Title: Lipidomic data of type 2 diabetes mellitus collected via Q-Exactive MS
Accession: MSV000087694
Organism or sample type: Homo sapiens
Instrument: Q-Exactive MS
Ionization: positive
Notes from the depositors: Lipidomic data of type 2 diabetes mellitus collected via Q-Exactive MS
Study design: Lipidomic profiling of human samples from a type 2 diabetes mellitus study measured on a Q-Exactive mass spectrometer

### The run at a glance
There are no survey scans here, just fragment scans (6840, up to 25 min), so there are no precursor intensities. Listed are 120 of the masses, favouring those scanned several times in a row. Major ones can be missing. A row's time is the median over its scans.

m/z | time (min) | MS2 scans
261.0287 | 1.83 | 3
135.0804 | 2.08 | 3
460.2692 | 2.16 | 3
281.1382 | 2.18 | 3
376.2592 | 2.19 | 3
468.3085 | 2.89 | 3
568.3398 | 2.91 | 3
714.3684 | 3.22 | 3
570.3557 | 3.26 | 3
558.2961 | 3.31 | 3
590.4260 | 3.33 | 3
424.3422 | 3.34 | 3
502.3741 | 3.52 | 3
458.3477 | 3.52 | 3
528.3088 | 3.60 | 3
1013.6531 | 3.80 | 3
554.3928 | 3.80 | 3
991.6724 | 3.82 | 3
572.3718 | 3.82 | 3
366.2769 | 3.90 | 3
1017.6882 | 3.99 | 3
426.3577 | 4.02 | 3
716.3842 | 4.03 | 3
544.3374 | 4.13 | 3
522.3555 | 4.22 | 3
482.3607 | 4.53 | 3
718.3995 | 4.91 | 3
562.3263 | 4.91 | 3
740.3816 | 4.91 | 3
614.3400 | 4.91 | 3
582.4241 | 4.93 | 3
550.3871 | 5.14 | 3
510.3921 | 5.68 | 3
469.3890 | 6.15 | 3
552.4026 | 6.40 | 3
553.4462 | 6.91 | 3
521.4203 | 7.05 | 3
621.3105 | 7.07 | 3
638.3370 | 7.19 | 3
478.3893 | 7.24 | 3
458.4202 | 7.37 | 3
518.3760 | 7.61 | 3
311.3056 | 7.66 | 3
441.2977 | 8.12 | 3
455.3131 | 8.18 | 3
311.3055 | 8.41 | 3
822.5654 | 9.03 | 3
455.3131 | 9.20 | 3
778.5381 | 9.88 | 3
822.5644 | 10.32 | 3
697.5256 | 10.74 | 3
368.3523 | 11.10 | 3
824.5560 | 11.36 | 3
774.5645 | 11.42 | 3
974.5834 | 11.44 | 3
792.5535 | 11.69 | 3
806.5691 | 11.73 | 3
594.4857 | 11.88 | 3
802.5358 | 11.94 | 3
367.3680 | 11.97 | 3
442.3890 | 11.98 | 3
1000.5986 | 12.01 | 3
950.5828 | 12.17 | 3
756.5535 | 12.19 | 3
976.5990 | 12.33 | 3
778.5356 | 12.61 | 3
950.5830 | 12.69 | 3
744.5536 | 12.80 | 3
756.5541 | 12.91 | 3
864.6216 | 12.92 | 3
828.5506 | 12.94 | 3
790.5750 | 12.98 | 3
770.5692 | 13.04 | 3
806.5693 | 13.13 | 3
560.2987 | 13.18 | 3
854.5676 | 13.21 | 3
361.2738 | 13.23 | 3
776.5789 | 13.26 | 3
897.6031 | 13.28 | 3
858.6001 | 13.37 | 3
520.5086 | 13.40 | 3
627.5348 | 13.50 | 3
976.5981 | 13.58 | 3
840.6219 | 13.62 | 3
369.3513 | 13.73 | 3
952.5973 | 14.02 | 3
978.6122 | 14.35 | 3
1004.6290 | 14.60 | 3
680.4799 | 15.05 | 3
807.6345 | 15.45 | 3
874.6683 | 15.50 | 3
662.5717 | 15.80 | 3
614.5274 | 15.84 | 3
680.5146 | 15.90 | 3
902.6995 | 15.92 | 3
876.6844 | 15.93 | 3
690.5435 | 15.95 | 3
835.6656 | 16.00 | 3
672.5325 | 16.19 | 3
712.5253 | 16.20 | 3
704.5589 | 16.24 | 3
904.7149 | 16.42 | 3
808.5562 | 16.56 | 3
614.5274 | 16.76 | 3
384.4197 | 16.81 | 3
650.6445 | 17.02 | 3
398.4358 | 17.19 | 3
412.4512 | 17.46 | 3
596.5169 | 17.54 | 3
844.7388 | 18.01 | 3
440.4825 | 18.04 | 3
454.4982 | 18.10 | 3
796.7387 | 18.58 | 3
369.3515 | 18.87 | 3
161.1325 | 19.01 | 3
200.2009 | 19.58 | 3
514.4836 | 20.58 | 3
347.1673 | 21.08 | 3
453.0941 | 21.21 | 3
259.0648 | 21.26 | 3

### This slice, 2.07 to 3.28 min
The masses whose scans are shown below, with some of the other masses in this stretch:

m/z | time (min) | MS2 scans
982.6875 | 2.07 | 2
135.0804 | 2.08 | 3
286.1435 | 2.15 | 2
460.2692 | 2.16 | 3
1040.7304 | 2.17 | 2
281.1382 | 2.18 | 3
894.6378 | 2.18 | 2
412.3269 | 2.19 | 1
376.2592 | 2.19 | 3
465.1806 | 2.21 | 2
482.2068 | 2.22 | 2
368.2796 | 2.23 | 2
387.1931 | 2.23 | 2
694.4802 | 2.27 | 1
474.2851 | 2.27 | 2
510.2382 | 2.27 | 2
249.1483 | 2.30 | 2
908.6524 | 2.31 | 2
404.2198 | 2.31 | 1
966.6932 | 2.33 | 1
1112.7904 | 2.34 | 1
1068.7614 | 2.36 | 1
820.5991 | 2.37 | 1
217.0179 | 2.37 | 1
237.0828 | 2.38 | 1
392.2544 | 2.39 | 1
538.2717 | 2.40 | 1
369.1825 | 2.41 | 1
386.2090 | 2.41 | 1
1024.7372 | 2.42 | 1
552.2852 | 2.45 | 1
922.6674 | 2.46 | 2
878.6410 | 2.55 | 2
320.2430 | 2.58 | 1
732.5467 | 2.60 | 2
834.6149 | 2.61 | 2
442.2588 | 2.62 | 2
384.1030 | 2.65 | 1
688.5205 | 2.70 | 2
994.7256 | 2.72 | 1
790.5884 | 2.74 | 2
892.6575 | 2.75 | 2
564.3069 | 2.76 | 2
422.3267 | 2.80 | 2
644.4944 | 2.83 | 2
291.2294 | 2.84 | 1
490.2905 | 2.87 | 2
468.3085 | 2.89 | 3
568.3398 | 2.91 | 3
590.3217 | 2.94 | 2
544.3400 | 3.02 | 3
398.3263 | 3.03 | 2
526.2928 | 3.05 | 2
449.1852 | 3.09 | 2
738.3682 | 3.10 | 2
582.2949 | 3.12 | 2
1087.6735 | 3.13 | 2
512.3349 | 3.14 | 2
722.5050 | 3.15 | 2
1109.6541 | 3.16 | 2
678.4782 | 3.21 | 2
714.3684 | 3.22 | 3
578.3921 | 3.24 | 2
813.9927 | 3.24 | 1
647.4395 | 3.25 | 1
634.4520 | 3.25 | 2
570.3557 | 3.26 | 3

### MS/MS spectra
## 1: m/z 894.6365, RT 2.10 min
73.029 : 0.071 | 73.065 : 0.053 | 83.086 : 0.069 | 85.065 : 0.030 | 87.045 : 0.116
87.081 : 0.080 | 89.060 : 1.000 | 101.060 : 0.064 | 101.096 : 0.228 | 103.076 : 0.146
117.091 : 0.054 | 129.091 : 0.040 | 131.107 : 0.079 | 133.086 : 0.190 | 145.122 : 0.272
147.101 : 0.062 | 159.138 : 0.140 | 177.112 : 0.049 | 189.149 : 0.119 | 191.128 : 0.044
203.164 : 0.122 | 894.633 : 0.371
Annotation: Assigned ions: 145.122 C8H17O2+, 133.086 C6H13O3+, 101.096 C6H13O+, 89.060 C4H9O2+. Tentative composition C43H92NO17+. Confidence 0.57.

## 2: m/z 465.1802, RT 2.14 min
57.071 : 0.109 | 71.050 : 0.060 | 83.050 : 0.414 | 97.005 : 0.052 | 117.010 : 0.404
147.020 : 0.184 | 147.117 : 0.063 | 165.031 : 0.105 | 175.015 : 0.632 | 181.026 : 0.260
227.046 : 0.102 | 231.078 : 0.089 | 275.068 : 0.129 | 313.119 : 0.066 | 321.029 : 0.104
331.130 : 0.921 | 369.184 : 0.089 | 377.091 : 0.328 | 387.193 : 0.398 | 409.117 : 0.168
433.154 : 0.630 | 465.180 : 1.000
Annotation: Tentative composition C20H35O8P2+. Another ion of the same compound would help confirm this.

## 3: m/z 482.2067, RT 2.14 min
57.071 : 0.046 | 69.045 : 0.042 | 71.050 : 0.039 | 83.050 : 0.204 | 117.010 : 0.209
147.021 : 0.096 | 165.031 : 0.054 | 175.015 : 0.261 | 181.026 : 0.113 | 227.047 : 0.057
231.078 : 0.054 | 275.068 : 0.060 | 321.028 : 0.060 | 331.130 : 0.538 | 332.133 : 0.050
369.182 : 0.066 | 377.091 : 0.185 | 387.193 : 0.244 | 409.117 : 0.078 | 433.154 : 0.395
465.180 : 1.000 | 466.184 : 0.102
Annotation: Assigned ions: 175.015 C6H8O4P+, 83.050 C5H7O+. Tentative composition C20H38NO8P2+.

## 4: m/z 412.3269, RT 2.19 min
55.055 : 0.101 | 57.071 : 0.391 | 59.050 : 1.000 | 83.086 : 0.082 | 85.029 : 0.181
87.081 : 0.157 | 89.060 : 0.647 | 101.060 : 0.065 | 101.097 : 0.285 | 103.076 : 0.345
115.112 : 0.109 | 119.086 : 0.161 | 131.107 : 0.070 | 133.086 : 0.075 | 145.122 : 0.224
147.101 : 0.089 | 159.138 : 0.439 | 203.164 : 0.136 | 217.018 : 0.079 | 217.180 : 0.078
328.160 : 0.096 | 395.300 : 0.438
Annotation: Likely formula C20H42O7 ([M+NH4]+, ion C20H46NO7+). Confidence 0.94.

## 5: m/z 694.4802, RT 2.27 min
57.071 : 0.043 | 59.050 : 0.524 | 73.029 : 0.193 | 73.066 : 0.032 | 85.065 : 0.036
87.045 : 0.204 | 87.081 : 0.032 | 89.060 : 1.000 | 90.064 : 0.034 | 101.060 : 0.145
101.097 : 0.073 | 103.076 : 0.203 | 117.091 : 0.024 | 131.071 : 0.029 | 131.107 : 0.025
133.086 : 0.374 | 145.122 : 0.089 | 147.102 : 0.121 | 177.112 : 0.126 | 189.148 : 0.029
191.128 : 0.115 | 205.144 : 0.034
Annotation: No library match. No confident formula. Low-mass fragments fit 133.086 C6H13O3+, 103.076 C5H11O2+, 89.060 C4H9O2+, 87.045 C4H7O2+, 73.029 C3H5O2+.

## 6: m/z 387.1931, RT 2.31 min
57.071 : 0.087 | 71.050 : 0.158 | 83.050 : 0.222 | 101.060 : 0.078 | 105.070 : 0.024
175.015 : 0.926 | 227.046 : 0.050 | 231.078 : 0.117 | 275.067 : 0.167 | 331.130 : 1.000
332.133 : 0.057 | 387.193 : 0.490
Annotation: Peaks explained: 331.130 C17H19N2O5+, 83.050 C5H7O+. Tentative composition C21H27N2O5+. Confidence 0.75.

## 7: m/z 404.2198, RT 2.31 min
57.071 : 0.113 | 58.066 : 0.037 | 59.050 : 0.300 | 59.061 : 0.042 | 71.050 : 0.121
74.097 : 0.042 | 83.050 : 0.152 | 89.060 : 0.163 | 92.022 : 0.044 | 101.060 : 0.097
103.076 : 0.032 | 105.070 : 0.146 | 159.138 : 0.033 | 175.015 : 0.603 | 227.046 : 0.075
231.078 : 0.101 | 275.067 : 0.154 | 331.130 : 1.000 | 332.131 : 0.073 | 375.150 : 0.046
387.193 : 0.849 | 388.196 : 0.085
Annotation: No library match. No confident formula. Low-mass fragments fit 105.070 C8H9+, 101.060 C5H9O2+, 89.060 C4H9O2+, 83.050 C5H7O+, 71.050 C4H7O+.

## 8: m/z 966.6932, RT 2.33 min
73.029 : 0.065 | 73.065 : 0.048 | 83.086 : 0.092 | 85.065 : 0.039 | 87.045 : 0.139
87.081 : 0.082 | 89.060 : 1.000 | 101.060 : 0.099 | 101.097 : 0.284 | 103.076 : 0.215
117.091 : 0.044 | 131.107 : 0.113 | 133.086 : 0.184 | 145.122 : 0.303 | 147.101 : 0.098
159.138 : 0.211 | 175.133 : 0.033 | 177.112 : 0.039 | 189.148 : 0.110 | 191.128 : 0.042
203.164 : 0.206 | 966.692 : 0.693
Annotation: Tentative composition C47H100NO18+. The call may need more than this one scan. Confidence 0.70.
Structure candidates for C47H96O18 [M+NH4]+, most likely first:
CCCCCCCCCCCCCOCCOCCOCCOCCOCCOCCOCCOCCOCCOCCOCCOCCOCCOCCOCCOCCOCCO, p=19%
CC(C)CCCCCCCCCCOCCOCCOCCOCCOCCOCCOCCOCCOCCOCCOCCOCCOCCOCCOCCOCCOCCO, p=7%
other, p=74%

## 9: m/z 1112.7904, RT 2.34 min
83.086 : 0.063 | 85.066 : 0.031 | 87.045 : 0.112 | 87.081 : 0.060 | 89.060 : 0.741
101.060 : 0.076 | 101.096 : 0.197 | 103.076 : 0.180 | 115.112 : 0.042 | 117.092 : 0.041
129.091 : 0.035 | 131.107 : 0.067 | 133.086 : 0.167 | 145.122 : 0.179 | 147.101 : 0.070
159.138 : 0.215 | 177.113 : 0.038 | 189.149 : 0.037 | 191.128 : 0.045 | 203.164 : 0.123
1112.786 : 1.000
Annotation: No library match. No confident formula. Low-mass fragments fit 133.086 C6H13O3+, 103.076 C5H11O2+, 101.096 C6H13O+, 89.060 C4H9O2+, 87.045 C4H7O2+.

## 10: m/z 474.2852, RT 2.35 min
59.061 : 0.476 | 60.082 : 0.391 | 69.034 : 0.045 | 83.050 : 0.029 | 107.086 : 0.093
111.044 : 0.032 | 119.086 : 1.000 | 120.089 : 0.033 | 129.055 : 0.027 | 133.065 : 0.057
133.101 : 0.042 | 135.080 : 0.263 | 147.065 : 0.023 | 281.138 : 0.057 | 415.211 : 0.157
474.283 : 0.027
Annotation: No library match. No confident formula. Low-mass fragments fit 135.080 C9H11O+, 133.065 C9H9O+, 119.086 C9H11+, 107.086 C8H11+.

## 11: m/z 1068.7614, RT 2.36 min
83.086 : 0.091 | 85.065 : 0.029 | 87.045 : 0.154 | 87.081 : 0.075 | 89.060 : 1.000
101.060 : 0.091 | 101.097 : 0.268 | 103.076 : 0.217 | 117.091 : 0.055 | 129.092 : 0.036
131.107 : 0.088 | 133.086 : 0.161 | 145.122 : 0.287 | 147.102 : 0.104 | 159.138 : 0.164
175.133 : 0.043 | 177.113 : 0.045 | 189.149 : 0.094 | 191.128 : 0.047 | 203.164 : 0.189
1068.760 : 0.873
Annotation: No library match. No confident formula. Low-mass fragments fit 133.086 C6H13O3+, 103.076 C5H11O2+, 101.097 C6H13O+, 89.060 C4H9O2+, 87.045 C4H7O2+.

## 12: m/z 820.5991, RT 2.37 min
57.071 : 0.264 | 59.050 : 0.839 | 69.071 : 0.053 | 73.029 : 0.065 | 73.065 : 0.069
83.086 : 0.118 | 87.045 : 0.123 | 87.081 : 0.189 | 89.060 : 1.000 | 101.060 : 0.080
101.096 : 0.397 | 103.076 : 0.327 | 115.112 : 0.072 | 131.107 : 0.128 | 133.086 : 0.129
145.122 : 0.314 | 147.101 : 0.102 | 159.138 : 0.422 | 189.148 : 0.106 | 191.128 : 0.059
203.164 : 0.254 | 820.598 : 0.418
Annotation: Assigned product ions: 159.138 C9H19O2+, 145.122 C8H17O2+, 103.076 C5H11O2+, 101.096 C6H13O+, 89.060 C4H9O2+, 59.050 C3H7O+. Tentative composition C40H86NO15+. Confidence 0.58.

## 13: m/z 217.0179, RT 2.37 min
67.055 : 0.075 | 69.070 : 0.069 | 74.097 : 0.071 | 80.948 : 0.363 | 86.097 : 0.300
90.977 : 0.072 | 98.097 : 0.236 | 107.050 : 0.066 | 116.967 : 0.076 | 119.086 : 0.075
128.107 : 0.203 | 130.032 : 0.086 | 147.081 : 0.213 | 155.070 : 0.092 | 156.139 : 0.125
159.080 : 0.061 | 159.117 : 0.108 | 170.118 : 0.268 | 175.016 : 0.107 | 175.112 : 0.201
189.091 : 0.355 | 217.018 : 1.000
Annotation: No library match. No confident formula. Low-mass fragments fit 107.050 C7H7O+, 67.055 C5H7+.

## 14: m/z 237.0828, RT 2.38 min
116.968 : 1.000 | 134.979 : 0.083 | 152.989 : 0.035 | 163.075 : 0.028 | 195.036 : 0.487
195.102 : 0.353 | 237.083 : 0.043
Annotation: Reads as inorganic or metal-containing ion. Confidence 0.73.

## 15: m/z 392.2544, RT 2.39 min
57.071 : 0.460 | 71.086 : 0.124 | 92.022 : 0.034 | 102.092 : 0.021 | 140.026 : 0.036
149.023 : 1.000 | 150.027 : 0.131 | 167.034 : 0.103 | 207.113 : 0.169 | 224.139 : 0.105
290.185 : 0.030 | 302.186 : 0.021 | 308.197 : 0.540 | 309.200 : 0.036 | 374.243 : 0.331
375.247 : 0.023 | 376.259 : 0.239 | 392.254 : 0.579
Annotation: Peaks explained: 207.113 C11H15N2O2+, 149.023 C8H5O3+, 71.086 C5H11+, 57.071 C4H9+. Likely formula C21H33N3O4 ([M+H]+, ion C21H34N3O4+). Confidence 0.87.
Structure candidates for C21H33N3O4 [M+H]+, most likely first:
CC(C)(C)C(=O)Nc1cc(NC(=O)C(C)(C)C)c(O)c(NC(=O)C(C)(C)C)c1 (in silico), p=19%
other, p=81%

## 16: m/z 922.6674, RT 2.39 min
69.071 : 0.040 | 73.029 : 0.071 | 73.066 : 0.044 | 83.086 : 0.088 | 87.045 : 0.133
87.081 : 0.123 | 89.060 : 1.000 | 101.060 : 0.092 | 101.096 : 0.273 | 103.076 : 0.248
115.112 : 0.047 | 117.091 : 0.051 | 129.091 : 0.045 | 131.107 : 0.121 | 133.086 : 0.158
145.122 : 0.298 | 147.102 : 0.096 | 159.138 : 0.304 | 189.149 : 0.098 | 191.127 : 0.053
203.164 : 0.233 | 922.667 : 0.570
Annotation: Fragments: 203.164 C11H23O3+, 159.138 C9H19O2+, 145.122 C8H17O2+, 103.076 C5H11O2+, 101.096 C6H13O+, 89.060 C4H9O2+. Tentative composition C45H96NO17+. Confidence 0.58.

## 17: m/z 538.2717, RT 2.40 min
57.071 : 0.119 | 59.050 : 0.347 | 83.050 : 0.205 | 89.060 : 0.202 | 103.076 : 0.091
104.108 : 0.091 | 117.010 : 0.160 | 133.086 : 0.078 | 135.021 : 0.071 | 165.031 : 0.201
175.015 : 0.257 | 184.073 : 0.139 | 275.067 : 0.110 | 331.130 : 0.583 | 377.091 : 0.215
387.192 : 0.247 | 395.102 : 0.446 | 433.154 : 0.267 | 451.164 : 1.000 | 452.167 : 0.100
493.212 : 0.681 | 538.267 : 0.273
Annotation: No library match. No confident formula. Low-mass fragments fit 104.108 C5H14NO+, 103.076 C5H11O2+, 89.060 C4H9O2+, 83.050 C5H7O+.

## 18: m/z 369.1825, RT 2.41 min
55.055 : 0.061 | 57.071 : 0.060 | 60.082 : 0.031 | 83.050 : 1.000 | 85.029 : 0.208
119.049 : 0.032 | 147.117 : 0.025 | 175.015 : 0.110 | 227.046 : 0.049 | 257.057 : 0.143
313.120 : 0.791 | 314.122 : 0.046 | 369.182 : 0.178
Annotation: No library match. No confident formula. Low-mass fragments fit 85.029 C4H5O2+, 83.050 C5H7O+.

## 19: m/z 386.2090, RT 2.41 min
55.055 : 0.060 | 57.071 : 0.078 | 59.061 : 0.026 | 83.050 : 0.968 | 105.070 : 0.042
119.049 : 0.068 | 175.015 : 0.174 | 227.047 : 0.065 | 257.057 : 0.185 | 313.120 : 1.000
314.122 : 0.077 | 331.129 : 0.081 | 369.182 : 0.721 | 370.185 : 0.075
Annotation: Tentative composition C19H33NO5P+.

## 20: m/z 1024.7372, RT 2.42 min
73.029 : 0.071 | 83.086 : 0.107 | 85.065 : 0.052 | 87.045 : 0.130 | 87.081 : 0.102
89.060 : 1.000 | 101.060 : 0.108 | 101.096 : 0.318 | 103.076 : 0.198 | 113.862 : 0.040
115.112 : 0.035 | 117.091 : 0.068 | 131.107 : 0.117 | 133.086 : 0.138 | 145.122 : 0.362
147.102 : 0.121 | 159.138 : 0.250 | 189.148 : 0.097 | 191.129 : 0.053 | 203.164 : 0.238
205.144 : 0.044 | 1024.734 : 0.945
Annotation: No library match. No confident formula. Low-mass fragments fit 103.076 C5H11O2+, 101.096 C6H13O+, 101.060 C5H9O2+, 89.060 C4H9O2+, 87.045 C4H7O2+.

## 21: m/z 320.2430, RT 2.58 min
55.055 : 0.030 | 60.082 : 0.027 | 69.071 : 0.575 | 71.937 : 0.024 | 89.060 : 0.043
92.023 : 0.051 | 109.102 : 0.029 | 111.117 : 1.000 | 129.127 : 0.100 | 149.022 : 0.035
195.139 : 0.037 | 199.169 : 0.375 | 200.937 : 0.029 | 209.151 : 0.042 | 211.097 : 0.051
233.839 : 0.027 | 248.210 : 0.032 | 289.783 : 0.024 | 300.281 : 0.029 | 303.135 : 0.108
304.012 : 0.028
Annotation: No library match. No confident formula. Low-mass fragments fit 129.127 C8H17O+, 111.117 C8H15+, 69.071 C5H9+.

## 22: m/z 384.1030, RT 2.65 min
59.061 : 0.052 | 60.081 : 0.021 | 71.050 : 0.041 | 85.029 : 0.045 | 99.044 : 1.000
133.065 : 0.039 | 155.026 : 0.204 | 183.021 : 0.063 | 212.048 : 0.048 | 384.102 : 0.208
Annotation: Fragments: 212.048 C10H11ClNO2+, 183.021 C9H8ClO2+, 155.026 C8H8ClO+, 99.044 C5H7O2+, 85.029 C4H5O2+, 71.050 C4H7O+. The ion is C18H23ClNO4S+. Confidence 0.99.

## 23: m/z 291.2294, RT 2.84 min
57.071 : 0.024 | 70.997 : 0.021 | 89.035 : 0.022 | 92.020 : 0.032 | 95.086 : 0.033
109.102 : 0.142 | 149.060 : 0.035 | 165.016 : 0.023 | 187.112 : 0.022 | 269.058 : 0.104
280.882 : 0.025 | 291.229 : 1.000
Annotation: The ion is C17H32NaO2+. Another ion of the same compound would help confirm this.

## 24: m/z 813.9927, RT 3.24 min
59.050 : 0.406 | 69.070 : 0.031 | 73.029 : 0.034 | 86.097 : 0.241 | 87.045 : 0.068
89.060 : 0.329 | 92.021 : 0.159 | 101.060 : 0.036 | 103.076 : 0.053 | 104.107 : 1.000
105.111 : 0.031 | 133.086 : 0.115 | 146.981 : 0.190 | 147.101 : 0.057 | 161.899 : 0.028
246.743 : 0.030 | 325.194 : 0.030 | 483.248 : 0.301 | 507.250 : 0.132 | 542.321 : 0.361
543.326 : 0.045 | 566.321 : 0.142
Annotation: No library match. No confident formula. Low-mass fragments fit 133.086 C6H13O3+, 104.107 C5H14NO+, 89.060 C4H9O2+, 87.045 C4H7O2+, 86.097 C5H12N+.

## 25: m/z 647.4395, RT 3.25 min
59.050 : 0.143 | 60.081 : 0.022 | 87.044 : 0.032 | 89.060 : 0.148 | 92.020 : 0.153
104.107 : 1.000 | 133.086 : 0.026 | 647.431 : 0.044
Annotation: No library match. No confident formula. Low-mass fragments fit 104.107 C5H14NO+, 89.060 C4H9O2+.

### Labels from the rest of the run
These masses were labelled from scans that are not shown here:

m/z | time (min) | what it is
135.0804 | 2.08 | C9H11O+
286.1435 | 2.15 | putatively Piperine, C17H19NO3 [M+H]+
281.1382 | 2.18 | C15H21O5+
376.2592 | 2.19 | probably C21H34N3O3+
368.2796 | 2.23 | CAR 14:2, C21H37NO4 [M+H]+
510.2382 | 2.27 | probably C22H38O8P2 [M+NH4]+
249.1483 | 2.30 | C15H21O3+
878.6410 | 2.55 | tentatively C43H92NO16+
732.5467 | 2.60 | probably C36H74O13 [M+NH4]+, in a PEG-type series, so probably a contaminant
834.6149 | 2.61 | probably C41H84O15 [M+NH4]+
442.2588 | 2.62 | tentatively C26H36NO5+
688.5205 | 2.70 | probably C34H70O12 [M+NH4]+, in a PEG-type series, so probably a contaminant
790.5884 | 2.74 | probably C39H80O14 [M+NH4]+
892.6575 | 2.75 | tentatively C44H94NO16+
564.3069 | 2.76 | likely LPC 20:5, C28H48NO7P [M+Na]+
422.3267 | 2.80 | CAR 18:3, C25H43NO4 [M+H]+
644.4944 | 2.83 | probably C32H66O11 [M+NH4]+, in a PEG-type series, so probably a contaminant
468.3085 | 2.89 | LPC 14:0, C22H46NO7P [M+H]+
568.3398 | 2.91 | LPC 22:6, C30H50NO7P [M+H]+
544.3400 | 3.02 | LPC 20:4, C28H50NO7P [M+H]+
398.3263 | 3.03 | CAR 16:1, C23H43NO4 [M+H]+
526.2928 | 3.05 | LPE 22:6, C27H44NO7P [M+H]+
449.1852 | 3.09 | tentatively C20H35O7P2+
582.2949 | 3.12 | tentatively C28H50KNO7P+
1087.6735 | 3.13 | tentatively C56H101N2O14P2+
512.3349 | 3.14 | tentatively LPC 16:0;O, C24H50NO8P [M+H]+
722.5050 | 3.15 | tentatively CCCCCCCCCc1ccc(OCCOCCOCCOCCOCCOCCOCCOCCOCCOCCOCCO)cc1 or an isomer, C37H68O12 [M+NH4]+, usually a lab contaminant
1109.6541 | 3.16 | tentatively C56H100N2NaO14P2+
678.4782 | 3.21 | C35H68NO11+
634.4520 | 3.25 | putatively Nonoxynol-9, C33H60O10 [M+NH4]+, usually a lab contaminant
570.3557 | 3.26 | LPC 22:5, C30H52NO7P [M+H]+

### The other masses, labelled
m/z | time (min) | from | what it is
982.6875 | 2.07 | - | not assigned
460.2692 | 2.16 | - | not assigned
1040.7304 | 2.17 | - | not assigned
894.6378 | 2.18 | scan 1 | tentatively C43H92NO17+
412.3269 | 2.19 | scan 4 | probably C20H42O7 [M+NH4]+
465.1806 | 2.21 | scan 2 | tentatively C20H35O8P2+
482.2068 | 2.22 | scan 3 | tentatively C20H38NO8P2+
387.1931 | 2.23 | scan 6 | tentatively C21H27N2O5+
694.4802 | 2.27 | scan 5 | not assigned
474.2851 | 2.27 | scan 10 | not assigned
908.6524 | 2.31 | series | probably an ethoxylated polymer, one of a series with steps of C2H4O
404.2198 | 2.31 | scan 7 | not assigned
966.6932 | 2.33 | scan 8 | tentatively C47H100NO18+
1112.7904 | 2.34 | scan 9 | not assigned
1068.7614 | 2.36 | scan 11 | not assigned
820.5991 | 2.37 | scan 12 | tentatively C40H86NO15+, in a PEG-type series, so probably a contaminant
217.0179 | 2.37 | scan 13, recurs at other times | not assigned (perhaps background, or a peak's tail)
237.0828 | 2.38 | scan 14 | probably an inorganic or metal-containing ion
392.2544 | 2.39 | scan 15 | probably C21H33N3O4 [M+H]+
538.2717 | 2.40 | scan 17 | not assigned
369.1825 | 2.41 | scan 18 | not assigned
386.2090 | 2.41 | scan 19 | tentatively C19H33NO5P+
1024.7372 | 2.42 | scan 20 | not assigned
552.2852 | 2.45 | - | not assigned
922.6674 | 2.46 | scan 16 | tentatively C45H96NO17+
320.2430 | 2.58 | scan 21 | not assigned
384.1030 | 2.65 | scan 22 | C18H23ClNO4S+
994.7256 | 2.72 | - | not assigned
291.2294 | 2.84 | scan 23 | probably C17H32NaO2+
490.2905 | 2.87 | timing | probably [M+Na]+ of the molecule that gives 468.3085 (LPC 14:0)
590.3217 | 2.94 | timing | probably [M+Na]+ of the molecule that gives 568.3398 (LPC 22:6)
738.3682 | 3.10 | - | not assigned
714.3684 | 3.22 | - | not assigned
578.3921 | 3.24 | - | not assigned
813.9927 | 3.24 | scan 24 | not assigned
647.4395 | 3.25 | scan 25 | not assigned

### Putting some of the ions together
- At 2.89 min, 2 masses probably come from one molecule, LPC 14:0 (C22H46NO7P): 468.3085 [M+H]+ and 490.2905 [M+Na]+.
- At 2.91 min, 2 masses probably come from one molecule, LPC 22:6 (C30H50NO7P): 568.3398 [M+H]+ and 590.3217 [M+Na]+.